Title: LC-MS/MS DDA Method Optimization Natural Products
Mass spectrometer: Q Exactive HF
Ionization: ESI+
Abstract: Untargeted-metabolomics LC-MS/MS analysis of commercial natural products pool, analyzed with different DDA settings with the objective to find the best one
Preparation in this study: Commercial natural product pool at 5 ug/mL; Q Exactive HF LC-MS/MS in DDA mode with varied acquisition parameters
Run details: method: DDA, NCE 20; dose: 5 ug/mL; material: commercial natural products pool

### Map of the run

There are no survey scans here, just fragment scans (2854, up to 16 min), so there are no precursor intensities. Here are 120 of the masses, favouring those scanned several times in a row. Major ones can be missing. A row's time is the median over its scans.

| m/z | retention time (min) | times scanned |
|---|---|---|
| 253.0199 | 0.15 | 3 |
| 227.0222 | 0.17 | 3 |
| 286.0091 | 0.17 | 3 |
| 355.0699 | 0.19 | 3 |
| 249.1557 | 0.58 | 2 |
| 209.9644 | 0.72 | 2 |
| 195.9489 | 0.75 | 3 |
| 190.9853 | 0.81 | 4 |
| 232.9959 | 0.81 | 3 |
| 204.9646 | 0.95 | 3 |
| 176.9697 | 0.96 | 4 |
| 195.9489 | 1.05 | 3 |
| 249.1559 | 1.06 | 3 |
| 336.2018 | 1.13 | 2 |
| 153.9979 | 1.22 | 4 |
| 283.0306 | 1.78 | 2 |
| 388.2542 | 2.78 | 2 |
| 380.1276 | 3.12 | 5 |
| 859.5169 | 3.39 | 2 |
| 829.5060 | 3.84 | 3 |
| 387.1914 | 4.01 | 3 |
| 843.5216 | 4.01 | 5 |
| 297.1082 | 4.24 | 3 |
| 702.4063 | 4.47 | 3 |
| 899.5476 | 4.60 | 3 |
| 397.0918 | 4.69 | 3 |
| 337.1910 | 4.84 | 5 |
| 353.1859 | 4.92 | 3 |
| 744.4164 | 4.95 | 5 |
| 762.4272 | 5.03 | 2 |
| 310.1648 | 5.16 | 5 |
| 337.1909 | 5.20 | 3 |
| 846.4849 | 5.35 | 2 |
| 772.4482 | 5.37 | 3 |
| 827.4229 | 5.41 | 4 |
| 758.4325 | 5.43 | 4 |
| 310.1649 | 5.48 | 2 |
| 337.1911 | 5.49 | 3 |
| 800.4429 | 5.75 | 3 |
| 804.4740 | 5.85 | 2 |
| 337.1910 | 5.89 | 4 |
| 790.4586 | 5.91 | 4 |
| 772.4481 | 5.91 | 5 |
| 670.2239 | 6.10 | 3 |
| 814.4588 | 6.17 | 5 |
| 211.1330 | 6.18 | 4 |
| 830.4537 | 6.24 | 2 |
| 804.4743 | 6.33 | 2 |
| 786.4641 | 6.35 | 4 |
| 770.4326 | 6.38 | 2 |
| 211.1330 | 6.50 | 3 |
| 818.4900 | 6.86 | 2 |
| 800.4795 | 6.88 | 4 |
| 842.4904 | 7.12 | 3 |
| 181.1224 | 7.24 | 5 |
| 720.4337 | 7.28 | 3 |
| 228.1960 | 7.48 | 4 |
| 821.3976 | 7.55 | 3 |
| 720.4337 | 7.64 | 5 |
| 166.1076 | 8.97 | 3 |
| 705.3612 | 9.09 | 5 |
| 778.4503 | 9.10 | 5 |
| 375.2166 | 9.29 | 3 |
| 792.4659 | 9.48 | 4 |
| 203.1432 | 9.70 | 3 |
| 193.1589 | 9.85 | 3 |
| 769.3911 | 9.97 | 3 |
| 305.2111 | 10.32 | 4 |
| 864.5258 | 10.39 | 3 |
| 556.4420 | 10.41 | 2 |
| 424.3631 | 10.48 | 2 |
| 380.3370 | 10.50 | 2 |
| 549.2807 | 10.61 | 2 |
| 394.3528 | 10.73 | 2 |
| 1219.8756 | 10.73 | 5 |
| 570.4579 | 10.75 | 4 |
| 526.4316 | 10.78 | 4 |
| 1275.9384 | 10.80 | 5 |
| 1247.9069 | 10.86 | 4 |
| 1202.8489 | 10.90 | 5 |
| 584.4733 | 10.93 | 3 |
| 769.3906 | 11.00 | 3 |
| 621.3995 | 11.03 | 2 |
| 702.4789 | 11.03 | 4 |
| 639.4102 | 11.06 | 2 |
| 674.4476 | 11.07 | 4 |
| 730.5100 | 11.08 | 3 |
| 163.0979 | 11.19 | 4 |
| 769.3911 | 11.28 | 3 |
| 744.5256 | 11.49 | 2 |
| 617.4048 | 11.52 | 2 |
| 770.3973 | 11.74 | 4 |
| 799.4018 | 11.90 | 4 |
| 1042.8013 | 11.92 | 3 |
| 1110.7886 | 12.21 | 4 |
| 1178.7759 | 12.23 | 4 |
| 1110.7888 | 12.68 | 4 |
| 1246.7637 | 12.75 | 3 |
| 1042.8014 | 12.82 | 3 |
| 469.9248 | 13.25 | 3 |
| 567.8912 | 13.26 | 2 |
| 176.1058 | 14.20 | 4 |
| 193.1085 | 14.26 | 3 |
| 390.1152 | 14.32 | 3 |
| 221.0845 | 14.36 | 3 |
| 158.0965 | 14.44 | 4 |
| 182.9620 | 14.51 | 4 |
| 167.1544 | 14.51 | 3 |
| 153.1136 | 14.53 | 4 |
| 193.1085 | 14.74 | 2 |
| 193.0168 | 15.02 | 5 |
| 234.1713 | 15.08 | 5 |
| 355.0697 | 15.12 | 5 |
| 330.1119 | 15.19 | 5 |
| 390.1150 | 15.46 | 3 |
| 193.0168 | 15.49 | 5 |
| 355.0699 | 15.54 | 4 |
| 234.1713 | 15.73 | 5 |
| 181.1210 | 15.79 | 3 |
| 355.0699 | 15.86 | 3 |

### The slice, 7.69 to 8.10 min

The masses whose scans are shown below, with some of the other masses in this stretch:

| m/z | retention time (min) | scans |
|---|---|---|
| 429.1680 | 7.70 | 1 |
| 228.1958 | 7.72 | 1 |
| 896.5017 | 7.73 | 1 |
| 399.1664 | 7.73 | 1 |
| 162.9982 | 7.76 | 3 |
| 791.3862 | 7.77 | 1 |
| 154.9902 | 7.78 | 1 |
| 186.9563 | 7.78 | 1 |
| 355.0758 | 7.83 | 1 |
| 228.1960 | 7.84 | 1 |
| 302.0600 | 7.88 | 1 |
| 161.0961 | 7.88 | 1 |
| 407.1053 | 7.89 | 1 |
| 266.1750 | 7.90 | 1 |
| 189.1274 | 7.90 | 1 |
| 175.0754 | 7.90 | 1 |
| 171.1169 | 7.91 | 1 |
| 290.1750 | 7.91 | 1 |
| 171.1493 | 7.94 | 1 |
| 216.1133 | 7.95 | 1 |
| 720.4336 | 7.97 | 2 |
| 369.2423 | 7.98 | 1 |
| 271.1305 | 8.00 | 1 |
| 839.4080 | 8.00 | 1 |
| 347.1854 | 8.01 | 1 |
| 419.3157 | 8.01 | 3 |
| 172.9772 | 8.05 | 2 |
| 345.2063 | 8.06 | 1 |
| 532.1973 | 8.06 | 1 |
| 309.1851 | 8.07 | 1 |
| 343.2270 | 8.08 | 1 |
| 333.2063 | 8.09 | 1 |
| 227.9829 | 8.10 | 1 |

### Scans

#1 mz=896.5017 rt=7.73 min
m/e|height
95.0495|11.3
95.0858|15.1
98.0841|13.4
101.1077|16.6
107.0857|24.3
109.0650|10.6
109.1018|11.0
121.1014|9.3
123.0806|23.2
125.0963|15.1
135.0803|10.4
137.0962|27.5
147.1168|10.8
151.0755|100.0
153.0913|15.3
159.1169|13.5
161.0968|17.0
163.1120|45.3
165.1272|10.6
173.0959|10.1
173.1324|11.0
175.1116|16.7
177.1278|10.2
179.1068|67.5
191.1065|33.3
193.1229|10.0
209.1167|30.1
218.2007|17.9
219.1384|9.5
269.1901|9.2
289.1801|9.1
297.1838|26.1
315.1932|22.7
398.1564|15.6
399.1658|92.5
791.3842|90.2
Fragments with one fitting formula: 173.1324 C13H17+, 173.0959 C12H13O+, 165.1272 C11H17O+, 163.1120 C11H15O+, 159.1169 C12H15+, 153.0913 C9H13O2+, 151.0755 C9H11O2+, 147.1168 C11H15+, 137.0962 C9H13O+, 135.0803 C9H11O+, 125.0963 C8H13O+, 123.0806 C8H11O+, 121.1014 C9H13+, 109.0650 C7H9O+, 107.0857 C8H11+, 101.1077 C5H13N2+, 95.0858 C7H11+, 95.0495 C6H7O+.

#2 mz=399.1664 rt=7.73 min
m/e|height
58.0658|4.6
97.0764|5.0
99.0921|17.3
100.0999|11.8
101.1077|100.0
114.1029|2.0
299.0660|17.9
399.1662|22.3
Tentative formulas, best first: C20H23N4O5+ 0.80. If right, neutral C20H22N4O5, [M+H]+. If C20H23N4O5+: fragment formulas: 299.0660 C15H11N2O5+, 101.1077 C5H13N2+, 99.0921 C5H11N2+, 97.0764 C5H9N2+, 58.0658 C3H8N+.

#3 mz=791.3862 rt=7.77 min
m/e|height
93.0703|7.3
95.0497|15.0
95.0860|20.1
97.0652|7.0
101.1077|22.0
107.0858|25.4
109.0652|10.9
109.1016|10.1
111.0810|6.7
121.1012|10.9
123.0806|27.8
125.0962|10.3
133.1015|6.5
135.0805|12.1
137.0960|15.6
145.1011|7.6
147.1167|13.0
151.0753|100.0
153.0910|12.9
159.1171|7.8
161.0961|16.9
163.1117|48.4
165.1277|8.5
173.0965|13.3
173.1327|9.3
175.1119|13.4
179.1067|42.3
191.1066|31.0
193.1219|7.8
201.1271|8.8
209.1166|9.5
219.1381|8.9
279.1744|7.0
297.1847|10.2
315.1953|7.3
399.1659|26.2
[M+H]+ of C42H54N4O11; a weak lead is COC1C=COC2(C)Oc3c(C)c(O)c4c(O)c(c5c(c4c3C2=O)=NC2(CCNCC2)N=5)NC(=O)C(C)=CC=CC(C)C(O)C(C)C(O)C(C)C(OC(C)=O)C1C or something close to it. (p = 0.52).
Fragment ions:
- 93.0703 C7H9+
- 95.0497 C6H7O+
- 95.0860 C7H11+
- 97.0652 C6H9O+
- 101.1077 C5H13N2+
- 107.0858 C8H11+
- 109.0652 C7H9O+
- 109.1016 C8H13+
- 111.0810 C7H11O+
- 121.1012 C9H13+
- 123.0806 C8H11O+
- 125.0962 C8H13O+
- 133.1015 C10H13+
- 135.0805 C9H11O+
- 137.0960 C9H13O+
- 145.1011 C11H13+
- 147.1167 C11H15+
- 151.0753 C9H11O2+
- 153.0910 C9H13O2+
- 159.1171 C12H15+
- 161.0961 C11H13O+
- 163.1117 C11H15O+
- 165.1277 C11H17O+
- 173.0965 C12H13O+
- 173.1327 C13H17+
- 175.1119 C12H15O+
- 179.1067 C11H15O2+
- 191.1066 C12H15O2+
- 193.1219 C12H17O2+
- 201.1271 C14H17O+
- 209.1166 C12H17O3+
- 219.1381 C14H19O2+
- 279.1744 C20H23O+
- 297.1847 C20H25O2+
- 315.1953 C20H27O3+

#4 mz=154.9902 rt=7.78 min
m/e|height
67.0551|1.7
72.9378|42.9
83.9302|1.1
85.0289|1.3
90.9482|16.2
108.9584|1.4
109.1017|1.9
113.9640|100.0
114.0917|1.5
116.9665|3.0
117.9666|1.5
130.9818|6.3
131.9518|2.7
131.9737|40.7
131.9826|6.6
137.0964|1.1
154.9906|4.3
Reads as inorganic or metal-containing ion. (p = 0.80)

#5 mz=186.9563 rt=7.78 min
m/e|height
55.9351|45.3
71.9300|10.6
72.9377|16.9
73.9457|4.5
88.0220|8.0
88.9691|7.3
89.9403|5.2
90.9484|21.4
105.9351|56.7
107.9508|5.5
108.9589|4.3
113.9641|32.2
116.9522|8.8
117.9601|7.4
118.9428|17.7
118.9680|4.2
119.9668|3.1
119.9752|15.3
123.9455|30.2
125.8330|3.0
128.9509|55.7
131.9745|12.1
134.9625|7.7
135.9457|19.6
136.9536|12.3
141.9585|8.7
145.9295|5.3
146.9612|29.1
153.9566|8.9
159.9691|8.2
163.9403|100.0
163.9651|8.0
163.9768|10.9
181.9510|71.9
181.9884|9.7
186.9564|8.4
Reads as inorganic or metal-containing ion. (p = 0.80)

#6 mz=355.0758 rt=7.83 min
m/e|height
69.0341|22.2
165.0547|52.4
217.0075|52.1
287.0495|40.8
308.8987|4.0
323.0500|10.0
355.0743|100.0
Neutral losses: CH4O to 323.0500.

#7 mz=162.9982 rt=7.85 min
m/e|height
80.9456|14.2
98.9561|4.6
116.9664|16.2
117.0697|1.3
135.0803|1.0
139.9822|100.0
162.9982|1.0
Reads as inorganic or metal-containing ion. (p = 0.80)

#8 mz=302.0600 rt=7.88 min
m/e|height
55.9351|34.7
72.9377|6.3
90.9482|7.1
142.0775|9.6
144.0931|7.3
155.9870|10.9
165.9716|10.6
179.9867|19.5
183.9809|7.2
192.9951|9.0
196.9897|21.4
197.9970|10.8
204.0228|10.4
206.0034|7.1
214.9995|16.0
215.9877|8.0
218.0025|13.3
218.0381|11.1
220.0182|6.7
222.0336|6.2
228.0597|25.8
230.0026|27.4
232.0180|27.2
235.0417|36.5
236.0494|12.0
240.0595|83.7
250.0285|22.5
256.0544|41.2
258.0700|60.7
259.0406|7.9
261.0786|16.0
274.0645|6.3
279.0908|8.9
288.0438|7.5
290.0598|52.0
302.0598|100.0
Probably not a sample metabolite as such: iron adduct ion, FeC15H18O3+. (p = 0.80)

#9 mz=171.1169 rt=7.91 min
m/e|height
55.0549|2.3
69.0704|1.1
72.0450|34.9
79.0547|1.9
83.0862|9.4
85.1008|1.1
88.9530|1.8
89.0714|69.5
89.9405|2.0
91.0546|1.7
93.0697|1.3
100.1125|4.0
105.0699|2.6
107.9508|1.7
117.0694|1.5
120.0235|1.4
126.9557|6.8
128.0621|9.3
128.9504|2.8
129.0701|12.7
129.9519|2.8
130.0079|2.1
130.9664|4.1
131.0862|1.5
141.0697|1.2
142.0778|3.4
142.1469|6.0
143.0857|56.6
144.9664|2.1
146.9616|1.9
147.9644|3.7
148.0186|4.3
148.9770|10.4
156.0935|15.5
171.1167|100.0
Composition C13H15+; not identified further. This scan alone may not settle the call.

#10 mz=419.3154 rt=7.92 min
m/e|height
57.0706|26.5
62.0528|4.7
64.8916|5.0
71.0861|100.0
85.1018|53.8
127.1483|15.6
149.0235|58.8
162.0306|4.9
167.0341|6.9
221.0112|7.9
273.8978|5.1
C26H43O4+; most likely C26H42O4 as [M+H]+. No structure assigned. (p = 0.96). Likely class: Benzene and substituted derivatives.
Fragment ions:
- 57.0706 C4H9+
- 71.0861 C5H11+
- 85.1018 C6H13+
- 127.1483 C9H19+
- 149.0235 C8H5O3+
- 167.0341 C8H7O4+

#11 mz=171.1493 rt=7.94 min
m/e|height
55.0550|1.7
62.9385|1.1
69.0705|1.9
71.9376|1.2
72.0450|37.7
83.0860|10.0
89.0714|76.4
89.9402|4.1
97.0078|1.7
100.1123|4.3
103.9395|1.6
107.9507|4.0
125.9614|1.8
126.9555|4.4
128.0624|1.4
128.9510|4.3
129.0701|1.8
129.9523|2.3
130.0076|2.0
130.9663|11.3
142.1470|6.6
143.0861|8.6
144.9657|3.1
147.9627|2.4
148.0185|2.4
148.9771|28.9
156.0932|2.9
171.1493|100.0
[M+H]+ of C9H18N2O; best candidate, uncertain: 3-Cyclohexyl-1,1-dimethylurea, CN(C)C(=O)NC1CCCCC1. (p = 0.58).
Chance of each structure for C9H18N2O [M+H]+:
- 3-Cyclohexyl-1,1-dimethylurea, CN(C)C(=O)NC1CCCCC1: 0.58
- something else: 0.42
Fragment ions:
- 72.0450 C3H6NO+
- 83.0860 C6H11+
- 89.0714 C3H9N2O+
- 100.1123 C6H14N+
- 171.1493 C9H19N2O+ precursor

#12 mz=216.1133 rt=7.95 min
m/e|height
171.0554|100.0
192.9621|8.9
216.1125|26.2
C12H14N3O+; most likely C12H13N3O as [M+H]+. No structure assigned. (p = 0.94).
Fragment ions:
- 171.0554 C10H7N2O+
- 216.1125 C12H14N3O+ precursor

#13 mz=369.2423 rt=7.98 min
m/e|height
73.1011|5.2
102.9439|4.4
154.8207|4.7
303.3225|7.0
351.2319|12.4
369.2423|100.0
Ion formula probably C24H33O3+. (p = 0.89).
Chance of each structure for C24H32O3 [M+H]+:
- CC12CCC3C(CCC4CC(O)CCC43C)C1=CCC2c1ccc(=O)oc1: 0.40
- something else: 0.60
Fragment ions:
- 73.1011 C5H13+
- 351.2319 C24H31O2+
- 369.2423 C24H33O3+ precursor

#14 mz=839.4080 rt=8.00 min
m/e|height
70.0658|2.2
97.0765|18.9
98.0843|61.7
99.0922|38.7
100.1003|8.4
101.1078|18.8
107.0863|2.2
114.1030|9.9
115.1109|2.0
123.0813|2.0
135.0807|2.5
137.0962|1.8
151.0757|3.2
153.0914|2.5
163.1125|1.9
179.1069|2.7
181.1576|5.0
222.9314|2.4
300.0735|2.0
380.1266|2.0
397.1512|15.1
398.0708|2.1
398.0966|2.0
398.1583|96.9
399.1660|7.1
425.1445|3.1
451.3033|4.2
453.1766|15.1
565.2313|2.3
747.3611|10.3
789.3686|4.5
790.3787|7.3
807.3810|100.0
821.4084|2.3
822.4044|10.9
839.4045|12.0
C43H59N4O13+; most likely C43H58N4O13 as [M+H]+. No structure assigned. (p = 0.92). Likely class: Naphthofurans.
Chance of each structure for C43H58N4O13 [M+H]+:
- COC1C=COC2(C)Oc3c(C)c(O)c4c(O)c(c(C=NN5CCN(C)CC5)c(O)c4c3C2=O)NC(=O)C2(C)OC2C=CC(C)C(O)C(C)C(O)C(C)C(OC(C)=O)C1C: 0.05
- COC1C=COC2(C)Oc3c(C)c(O)c4c(O)c(c(C=NN5CCN(C)CC5)c(O)c4c3C2=O)NC(=O)C(C)=CC=CC(C)C(O)C(CO)C(O)C(C)C(OC(C)=O)C1C: 0.04
- COC1C=COC2(C)Oc3c(C)c(O)c4c(O)c(c(C=NN5CCN(C)CC5)c(O)c4c3C2=O)NC(=O)C(C)=CC=CC(C)C(O)C(C)C(O)C(C)C(OC(C)=O)C1(C)O: 0.04
- COC1C=COC2(C)Oc3c(C)c(O)c4c(O)c(c(C=[N+]([O-])N5CCN(C)CC5)c(O)c4c3C2=O)NC(=O)C(C)=CC=CC(C)C(O)C(C)C(O)C(C)C(OC(C)=O)C1C: 0.04
- something else: 0.83
Fragment ions:
- 97.0765 C5H9N2+
- 99.0922 C5H11N2+
- 101.1078 C5H13N2+
- 114.1030 C5H12N3+
- 397.1512 C20H21N4O5+
- 747.3611 C40H51N4O10+
- 807.3810 C42H55N4O12+
- 822.4044 C43H58N4O12+•
- 839.4045 C43H59N4O13+ precursor

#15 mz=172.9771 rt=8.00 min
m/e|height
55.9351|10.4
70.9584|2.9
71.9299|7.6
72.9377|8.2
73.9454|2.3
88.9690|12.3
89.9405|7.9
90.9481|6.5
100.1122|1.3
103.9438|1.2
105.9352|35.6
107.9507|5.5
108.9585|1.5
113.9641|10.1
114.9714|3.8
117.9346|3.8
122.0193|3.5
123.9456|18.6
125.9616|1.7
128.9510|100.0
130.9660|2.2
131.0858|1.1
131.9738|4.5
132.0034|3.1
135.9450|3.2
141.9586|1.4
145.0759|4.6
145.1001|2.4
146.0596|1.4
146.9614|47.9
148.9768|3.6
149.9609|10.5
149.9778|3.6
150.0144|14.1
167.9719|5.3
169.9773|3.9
Reads as inorganic or metal-containing ion. (p = 0.80)

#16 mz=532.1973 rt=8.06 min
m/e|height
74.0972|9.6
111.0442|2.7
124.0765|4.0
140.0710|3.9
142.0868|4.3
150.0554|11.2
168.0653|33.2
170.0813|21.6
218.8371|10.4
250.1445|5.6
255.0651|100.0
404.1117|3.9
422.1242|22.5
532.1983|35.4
Fragments with one fitting formula: 170.0813 C8H12NO3+, 168.0653 C8H10NO3+. Tentative formulas, best first: C30H30NO8+ 0.48.

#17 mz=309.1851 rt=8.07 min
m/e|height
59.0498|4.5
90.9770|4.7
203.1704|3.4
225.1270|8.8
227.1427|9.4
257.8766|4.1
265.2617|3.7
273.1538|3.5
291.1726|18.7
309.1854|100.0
Composition C21H25O2+; not identified further. This scan alone may not settle the call.

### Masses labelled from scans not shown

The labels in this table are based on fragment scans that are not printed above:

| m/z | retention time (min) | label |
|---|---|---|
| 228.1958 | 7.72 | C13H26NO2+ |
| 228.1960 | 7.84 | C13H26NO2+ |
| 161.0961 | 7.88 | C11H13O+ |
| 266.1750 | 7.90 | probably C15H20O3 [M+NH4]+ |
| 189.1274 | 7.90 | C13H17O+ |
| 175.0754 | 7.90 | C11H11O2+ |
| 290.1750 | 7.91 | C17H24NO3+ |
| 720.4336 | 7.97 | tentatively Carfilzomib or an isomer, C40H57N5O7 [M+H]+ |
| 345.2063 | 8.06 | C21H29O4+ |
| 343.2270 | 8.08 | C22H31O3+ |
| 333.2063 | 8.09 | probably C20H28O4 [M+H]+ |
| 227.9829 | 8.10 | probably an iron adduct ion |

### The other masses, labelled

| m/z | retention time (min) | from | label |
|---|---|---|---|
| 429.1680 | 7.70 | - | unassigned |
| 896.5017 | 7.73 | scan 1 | unassigned |
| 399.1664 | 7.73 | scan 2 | unassigned |
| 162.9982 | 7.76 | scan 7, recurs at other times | probably an inorganic or metal-containing ion (perhaps background, or a peak's tail) |
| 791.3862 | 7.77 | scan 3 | tentatively COC1C=COC2(C)Oc3c(C)c(O)c4c(O)c(c5c(c4c3C2=O)=NC2(CCNCC2)N=5)NC(=O)C(C)=CC=CC(C)C(O)C(C)C(O)C(C)C(OC(C)=O)C1C or an isomer, C42H54N4O11 [M+H]+ |
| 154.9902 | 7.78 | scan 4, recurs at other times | probably an inorganic or metal-containing ion (perhaps background, or a peak's tail) |
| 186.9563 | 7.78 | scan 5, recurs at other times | probably an inorganic or metal-containing ion (perhaps background, or a peak's tail) |
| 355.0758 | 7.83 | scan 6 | unassigned |
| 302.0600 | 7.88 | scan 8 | probably an iron adduct ion |
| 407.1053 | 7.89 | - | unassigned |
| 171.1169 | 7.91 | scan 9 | probably C13H15+ |
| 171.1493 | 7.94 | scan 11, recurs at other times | tentatively 3-Cyclohexyl-1,1-dimethylurea, C9H18N2O [M+H]+ (perhaps background, or a peak's tail) |
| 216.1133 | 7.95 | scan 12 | probably C12H13N3O [M+H]+ |
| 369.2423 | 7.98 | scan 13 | tentatively C24H33O3+ |
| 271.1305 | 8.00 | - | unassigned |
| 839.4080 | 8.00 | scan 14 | probably C43H58N4O13 [M+H]+ |
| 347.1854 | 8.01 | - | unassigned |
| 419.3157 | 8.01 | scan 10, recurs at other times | probably C26H42O4 [M+H]+ (perhaps background, or a peak's tail) |
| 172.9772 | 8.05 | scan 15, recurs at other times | probably an inorganic or metal-containing ion (perhaps background, or a peak's tail) |
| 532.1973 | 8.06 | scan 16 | unassigned |
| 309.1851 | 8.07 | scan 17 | probably C21H25O2+ |